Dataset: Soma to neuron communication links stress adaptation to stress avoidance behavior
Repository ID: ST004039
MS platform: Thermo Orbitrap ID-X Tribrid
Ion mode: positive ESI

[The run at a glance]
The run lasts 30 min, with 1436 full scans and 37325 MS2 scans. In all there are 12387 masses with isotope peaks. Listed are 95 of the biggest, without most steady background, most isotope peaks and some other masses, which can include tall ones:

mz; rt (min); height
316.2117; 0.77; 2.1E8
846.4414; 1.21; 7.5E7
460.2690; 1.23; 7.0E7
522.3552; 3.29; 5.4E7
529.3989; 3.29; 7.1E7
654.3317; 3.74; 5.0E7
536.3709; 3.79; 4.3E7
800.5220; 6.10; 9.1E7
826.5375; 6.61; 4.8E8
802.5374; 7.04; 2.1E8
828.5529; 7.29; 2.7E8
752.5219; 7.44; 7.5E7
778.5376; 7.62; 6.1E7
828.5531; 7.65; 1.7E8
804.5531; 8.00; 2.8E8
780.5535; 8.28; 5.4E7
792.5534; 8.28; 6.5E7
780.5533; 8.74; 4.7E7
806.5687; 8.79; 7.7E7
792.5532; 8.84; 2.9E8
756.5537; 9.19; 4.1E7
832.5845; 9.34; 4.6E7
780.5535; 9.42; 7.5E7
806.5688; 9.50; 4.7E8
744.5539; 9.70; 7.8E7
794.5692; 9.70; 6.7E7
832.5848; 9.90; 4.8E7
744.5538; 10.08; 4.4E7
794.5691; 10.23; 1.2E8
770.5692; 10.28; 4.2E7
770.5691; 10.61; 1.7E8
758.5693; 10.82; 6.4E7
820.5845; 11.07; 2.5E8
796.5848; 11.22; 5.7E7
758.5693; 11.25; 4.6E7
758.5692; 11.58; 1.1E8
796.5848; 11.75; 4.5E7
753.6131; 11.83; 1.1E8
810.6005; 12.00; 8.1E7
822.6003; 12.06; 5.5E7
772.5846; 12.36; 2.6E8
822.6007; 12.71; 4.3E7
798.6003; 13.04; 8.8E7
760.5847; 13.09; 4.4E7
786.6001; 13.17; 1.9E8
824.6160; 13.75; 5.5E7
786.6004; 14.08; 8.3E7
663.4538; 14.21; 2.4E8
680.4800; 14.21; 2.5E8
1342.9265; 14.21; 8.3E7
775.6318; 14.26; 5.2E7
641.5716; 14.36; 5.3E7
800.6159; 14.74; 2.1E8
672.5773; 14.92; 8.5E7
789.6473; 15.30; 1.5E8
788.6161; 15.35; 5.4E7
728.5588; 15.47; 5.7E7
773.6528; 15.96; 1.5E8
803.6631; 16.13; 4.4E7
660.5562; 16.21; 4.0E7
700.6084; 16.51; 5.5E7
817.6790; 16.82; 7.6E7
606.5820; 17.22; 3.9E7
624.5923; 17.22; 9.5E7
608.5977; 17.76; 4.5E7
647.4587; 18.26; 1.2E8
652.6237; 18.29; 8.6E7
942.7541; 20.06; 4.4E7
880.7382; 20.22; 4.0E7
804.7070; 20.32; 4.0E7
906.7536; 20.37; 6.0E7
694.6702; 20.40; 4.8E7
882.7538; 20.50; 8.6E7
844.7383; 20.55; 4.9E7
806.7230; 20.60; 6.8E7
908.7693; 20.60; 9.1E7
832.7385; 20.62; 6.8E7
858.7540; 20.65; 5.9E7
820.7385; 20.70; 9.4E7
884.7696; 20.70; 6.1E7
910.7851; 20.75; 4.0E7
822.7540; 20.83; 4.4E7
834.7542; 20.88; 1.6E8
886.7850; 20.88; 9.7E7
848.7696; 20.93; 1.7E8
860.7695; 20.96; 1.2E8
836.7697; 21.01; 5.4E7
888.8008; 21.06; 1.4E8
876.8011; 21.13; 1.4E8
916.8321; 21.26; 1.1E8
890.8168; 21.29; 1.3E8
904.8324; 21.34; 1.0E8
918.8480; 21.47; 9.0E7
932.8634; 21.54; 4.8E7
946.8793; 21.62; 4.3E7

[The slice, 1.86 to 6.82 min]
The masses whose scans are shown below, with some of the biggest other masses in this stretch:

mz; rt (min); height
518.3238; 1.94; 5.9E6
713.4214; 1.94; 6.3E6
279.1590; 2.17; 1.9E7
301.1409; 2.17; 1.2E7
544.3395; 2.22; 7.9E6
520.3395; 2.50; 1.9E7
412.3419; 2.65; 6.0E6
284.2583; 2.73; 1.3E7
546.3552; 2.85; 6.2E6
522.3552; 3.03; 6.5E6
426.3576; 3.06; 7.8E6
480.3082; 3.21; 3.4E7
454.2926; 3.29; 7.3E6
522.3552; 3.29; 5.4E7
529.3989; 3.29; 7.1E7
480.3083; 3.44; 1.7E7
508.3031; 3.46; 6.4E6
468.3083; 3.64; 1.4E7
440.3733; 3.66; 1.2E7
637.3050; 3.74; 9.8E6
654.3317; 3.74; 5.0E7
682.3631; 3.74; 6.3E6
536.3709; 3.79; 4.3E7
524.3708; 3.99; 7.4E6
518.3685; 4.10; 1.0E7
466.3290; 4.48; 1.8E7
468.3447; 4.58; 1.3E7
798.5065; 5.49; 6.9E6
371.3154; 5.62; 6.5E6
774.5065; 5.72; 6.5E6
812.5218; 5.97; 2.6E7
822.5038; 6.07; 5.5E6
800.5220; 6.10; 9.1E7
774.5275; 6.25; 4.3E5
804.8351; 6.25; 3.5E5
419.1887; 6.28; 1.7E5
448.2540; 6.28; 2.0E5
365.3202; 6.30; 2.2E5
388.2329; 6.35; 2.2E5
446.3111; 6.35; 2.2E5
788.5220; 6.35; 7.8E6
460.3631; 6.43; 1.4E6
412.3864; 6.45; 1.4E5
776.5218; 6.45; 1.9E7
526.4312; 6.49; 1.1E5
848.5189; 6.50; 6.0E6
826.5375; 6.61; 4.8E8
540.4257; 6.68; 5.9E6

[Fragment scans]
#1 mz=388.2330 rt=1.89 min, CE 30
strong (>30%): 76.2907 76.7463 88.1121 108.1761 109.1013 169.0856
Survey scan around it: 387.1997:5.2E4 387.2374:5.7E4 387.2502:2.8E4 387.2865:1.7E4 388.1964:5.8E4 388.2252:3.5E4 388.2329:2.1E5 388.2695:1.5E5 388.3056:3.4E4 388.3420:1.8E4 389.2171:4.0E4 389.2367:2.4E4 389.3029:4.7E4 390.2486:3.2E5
Tentative composition C19H34NO7+. This ion alone may not settle the call. The spectrum may be mixed.
Fragment ions: m/z 169.0856 C9H13O3+ | m/z 109.1013 C8H13+ | m/z 88.1121 C5H14N+

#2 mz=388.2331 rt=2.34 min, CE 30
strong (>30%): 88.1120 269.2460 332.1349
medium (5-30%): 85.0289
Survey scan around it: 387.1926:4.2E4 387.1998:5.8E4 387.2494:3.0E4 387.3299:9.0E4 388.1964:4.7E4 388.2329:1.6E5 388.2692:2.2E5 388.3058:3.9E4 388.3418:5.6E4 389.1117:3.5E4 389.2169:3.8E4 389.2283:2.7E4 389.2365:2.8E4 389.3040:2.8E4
Tentative composition C19H34NO7+. This ion alone may not settle the call. The spectrum may be mixed.
Fragment ions: m/z 269.2460 C17H33O2+ | m/z 88.1120 C5H14N+ | m/z 85.0289 C4H5O2+

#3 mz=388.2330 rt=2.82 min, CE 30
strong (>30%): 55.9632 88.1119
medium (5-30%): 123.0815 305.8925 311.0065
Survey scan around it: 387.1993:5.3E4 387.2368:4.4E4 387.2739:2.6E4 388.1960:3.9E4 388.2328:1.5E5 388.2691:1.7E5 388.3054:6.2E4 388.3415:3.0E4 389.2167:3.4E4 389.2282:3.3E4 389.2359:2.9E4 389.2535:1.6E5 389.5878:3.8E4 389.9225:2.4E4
Tentative composition C19H34NO7+. This ion alone may not settle the call. The spectrum may be mixed.

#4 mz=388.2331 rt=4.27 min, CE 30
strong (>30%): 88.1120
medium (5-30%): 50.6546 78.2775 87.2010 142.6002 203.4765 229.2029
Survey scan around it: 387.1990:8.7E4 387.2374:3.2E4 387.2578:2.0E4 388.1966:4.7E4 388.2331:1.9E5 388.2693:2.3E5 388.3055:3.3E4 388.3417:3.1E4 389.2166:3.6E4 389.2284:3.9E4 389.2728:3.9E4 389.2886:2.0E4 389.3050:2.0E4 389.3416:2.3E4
Tentative composition C19H34NO7+. This ion alone may not settle the call. The spectrum may be mixed.
Fragment ions: m/z 88.1120 C5H14N+

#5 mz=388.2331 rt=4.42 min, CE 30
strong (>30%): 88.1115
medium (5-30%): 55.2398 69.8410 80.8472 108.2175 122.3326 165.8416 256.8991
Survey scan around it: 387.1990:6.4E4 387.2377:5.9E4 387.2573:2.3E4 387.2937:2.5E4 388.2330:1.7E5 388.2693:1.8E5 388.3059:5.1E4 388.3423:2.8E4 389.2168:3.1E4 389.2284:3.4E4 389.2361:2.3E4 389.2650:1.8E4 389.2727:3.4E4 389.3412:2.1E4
Tentative composition C19H34NO7+. This ion alone may not settle the call. Much of the strong signal is not assigned to this ion. The spectrum may be mixed.

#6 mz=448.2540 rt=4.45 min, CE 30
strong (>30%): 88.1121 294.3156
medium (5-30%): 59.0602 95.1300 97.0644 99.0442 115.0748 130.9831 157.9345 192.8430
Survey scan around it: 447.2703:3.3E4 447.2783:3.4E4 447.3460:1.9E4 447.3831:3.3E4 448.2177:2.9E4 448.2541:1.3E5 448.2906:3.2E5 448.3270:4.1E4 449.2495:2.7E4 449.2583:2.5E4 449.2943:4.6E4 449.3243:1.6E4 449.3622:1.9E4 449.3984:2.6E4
By mass alone: 115.0748 C6H11O2+, 99.0442 C5H7O2+, 97.0644 C6H9O+, 88.1121 C5H14N+, 59.0602 C2H7N2+. The spectrum may be mixed.

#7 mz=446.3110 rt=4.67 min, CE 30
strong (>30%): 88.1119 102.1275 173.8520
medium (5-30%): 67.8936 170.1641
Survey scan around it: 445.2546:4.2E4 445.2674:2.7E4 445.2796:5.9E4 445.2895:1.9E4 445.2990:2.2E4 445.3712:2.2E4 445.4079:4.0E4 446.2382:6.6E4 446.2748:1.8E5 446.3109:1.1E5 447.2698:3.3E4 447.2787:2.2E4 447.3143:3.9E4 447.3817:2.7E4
By mass alone: 102.1275 C6H16N+, 88.1119 C5H14N+. The spectrum may be mixed.

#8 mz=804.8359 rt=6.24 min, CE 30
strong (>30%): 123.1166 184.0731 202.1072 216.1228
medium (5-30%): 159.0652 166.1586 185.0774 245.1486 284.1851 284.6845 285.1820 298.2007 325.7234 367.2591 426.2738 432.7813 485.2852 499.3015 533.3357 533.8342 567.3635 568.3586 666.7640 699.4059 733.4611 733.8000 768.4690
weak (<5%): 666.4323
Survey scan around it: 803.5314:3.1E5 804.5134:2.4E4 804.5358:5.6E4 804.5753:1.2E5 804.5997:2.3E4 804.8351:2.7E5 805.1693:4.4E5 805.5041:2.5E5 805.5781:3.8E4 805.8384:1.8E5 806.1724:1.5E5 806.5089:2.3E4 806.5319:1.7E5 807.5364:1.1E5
By mass alone: 166.1586 C11H20N+, 159.0652 C7H11O4+, 123.1166 C9H15+. The spectrum may be mixed.

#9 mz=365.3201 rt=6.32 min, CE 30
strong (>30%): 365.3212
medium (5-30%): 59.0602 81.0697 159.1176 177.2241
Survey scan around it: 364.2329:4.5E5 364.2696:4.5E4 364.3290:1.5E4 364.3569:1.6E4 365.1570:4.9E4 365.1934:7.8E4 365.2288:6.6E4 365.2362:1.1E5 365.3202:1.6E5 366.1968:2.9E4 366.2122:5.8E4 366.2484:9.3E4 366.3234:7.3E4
Tentative composition C27H41+. This ion alone may not settle the call. The spectrum may be mixed.

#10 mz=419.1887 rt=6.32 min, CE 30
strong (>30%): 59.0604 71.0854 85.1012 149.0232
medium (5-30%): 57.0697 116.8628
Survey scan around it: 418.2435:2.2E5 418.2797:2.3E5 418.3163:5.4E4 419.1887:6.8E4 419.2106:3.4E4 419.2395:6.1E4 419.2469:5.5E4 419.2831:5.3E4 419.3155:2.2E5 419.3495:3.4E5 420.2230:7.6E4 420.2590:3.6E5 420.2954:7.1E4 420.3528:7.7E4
By mass alone: 85.1012 C6H13+, 71.0854 C5H11+, 59.0604 C2H7N2+, 57.0697 C4H9+. The spectrum may be mixed.

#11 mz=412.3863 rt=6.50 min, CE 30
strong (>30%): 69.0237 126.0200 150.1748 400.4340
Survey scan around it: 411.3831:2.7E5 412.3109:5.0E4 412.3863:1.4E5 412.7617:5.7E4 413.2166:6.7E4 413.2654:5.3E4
Tentative composition C26H51O3+. The selected precursor is its M+1 isotope peak.

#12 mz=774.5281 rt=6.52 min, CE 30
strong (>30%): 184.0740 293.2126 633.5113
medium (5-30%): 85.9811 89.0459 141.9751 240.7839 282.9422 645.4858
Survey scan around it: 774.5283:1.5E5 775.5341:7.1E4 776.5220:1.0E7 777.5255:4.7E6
Tentative composition C41H77NO10P+. A better scan would help confirm this.
Fragment ions: m/z 645.4858 C36H70O7P+ | m/z 293.2126 C21H27N+• | m/z 184.0740 C5H15NO4P+

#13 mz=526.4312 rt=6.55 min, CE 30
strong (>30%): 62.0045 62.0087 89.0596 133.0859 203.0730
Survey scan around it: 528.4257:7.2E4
Ion C27H60NO8+, likely [M+NH4]+ of C27H56O8; structure open. A better scan would help confirm this.
Ranked candidates for C27H56O8 [M+NH4]+: CCCCCCCCCCCCCOCCOCCOCCOCCOCCOCCOCCO 21% | CCCCCCCCCCCC(C)OCCOCCOCCOCCOCCOCCOCCO (in silico) 5% | something else 74%

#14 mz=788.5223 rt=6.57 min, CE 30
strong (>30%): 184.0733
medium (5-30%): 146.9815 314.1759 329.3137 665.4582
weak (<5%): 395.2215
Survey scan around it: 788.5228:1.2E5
Tentative composition C45H75NO8P+. A better scan would help confirm this.
Fragment ions: m/z 395.2215 C25H31O4+ | m/z 184.0733 C5H15NO4P+

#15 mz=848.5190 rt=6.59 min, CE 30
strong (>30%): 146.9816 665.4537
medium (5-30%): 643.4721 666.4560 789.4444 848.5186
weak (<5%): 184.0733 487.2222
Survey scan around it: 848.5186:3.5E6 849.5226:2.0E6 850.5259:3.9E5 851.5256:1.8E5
Likely the lipid PC 40:10 (C48H76NO8P, [M+Na]+).
Fragment ions: m/z 848.5186 precursor | m/z 789.4444 C45H67NaO8P+ | m/z 643.4721 C43H63O4+ | m/z 146.9816 C2H5NaO4P+

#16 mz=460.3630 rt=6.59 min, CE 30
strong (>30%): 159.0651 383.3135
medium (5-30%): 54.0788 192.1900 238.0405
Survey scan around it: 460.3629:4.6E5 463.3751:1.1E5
Tentative composition C25H50NO6+.
Fragment ions: m/z 159.0651 C7H11O4+

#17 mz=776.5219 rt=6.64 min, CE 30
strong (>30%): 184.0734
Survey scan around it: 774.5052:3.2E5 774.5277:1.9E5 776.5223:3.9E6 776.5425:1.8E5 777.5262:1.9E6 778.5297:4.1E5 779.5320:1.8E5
Ion C44H75NO8P+, likely [M+H]+ of C44H74NO8P; structure open. Likely class: Glycerophospholipids.
Fragment ions: m/z 184.0734 C5H15NO4P+

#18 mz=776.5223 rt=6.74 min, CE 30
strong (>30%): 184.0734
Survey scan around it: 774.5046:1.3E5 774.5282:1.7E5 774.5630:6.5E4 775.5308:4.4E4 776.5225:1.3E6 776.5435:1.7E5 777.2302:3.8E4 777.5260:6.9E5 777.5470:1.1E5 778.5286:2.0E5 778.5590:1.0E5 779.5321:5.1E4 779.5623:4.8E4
Ion C44H75NO8P+, likely [M+H]+ of C44H74NO8P; structure open.
Fragment ions: m/z 184.0734 C5H15NO4P+

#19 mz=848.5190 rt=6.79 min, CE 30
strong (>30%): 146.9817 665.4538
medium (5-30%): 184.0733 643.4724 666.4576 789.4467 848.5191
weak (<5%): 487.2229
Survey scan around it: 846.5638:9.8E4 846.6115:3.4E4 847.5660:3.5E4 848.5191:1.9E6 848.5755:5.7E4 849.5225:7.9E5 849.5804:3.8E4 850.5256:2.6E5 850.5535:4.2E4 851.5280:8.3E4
Likely the lipid PC 40:10 (C48H76NO8P, [M+Na]+).
Fragment ions: m/z 848.5191 precursor | m/z 789.4467 C45H67NaO8P+ | m/z 643.4724 C43H63O4+ | m/z 487.2229 C27H36O6P+ | m/z 146.9817 C2H5NaO4P+

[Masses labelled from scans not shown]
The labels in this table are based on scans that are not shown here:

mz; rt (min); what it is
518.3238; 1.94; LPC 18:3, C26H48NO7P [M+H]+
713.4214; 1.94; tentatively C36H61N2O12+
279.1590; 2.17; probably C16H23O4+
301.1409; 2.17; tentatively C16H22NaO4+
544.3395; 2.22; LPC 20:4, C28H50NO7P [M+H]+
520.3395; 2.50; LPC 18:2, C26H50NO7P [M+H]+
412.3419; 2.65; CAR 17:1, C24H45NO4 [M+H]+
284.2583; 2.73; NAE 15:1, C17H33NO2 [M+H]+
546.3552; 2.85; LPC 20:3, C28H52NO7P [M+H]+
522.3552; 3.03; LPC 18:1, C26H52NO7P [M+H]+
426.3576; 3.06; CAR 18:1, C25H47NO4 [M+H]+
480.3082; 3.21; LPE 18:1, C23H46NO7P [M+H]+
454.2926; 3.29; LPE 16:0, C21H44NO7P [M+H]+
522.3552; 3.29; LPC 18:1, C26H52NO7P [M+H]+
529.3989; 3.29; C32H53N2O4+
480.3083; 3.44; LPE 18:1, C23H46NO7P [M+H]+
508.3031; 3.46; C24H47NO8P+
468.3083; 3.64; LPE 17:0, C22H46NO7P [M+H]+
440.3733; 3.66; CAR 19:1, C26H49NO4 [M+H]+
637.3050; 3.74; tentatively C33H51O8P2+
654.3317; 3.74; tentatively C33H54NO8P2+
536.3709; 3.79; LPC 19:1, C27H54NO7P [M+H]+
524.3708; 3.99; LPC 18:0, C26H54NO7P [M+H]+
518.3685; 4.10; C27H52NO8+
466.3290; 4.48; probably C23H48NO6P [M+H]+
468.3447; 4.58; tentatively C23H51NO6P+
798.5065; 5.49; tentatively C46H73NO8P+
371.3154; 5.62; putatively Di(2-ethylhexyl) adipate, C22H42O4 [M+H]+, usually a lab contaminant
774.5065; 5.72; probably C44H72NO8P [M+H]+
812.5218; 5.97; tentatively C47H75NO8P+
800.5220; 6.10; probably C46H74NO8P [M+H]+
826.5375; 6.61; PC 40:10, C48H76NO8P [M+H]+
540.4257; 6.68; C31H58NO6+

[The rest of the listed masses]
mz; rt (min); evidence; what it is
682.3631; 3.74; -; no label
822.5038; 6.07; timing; probably [M+Na]+ of the molecule that gives 800.5220 (C46H74NO8P)
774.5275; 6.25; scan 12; tentatively C41H77NO10P+
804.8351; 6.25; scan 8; no label
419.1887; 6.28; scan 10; no label
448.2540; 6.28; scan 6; no label
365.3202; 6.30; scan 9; tentatively C27H41+ (the spectrum may be mixed)
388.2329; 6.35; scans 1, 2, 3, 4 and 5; tentatively C19H34NO7+ (the spectrum may be mixed)
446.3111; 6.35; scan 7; no label
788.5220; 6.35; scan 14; tentatively C45H75NO8P+
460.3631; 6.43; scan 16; tentatively C25H50NO6+
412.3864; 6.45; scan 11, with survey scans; probably an isotope peak of 411.3831
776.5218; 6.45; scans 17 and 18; probably C44H74NO8P [M+H]+
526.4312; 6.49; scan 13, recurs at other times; probably C27H56O8 [M+NH4]+ (perhaps background, or a peak's tail)
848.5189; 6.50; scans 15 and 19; likely PC 40:10, C48H76NO8P [M+Na]+

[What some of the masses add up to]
- At 6.10 min, 2 masses probably come from one molecule, C46H74NO8P: 800.5220 [M+H]+ and 822.5038 [M+Na]+.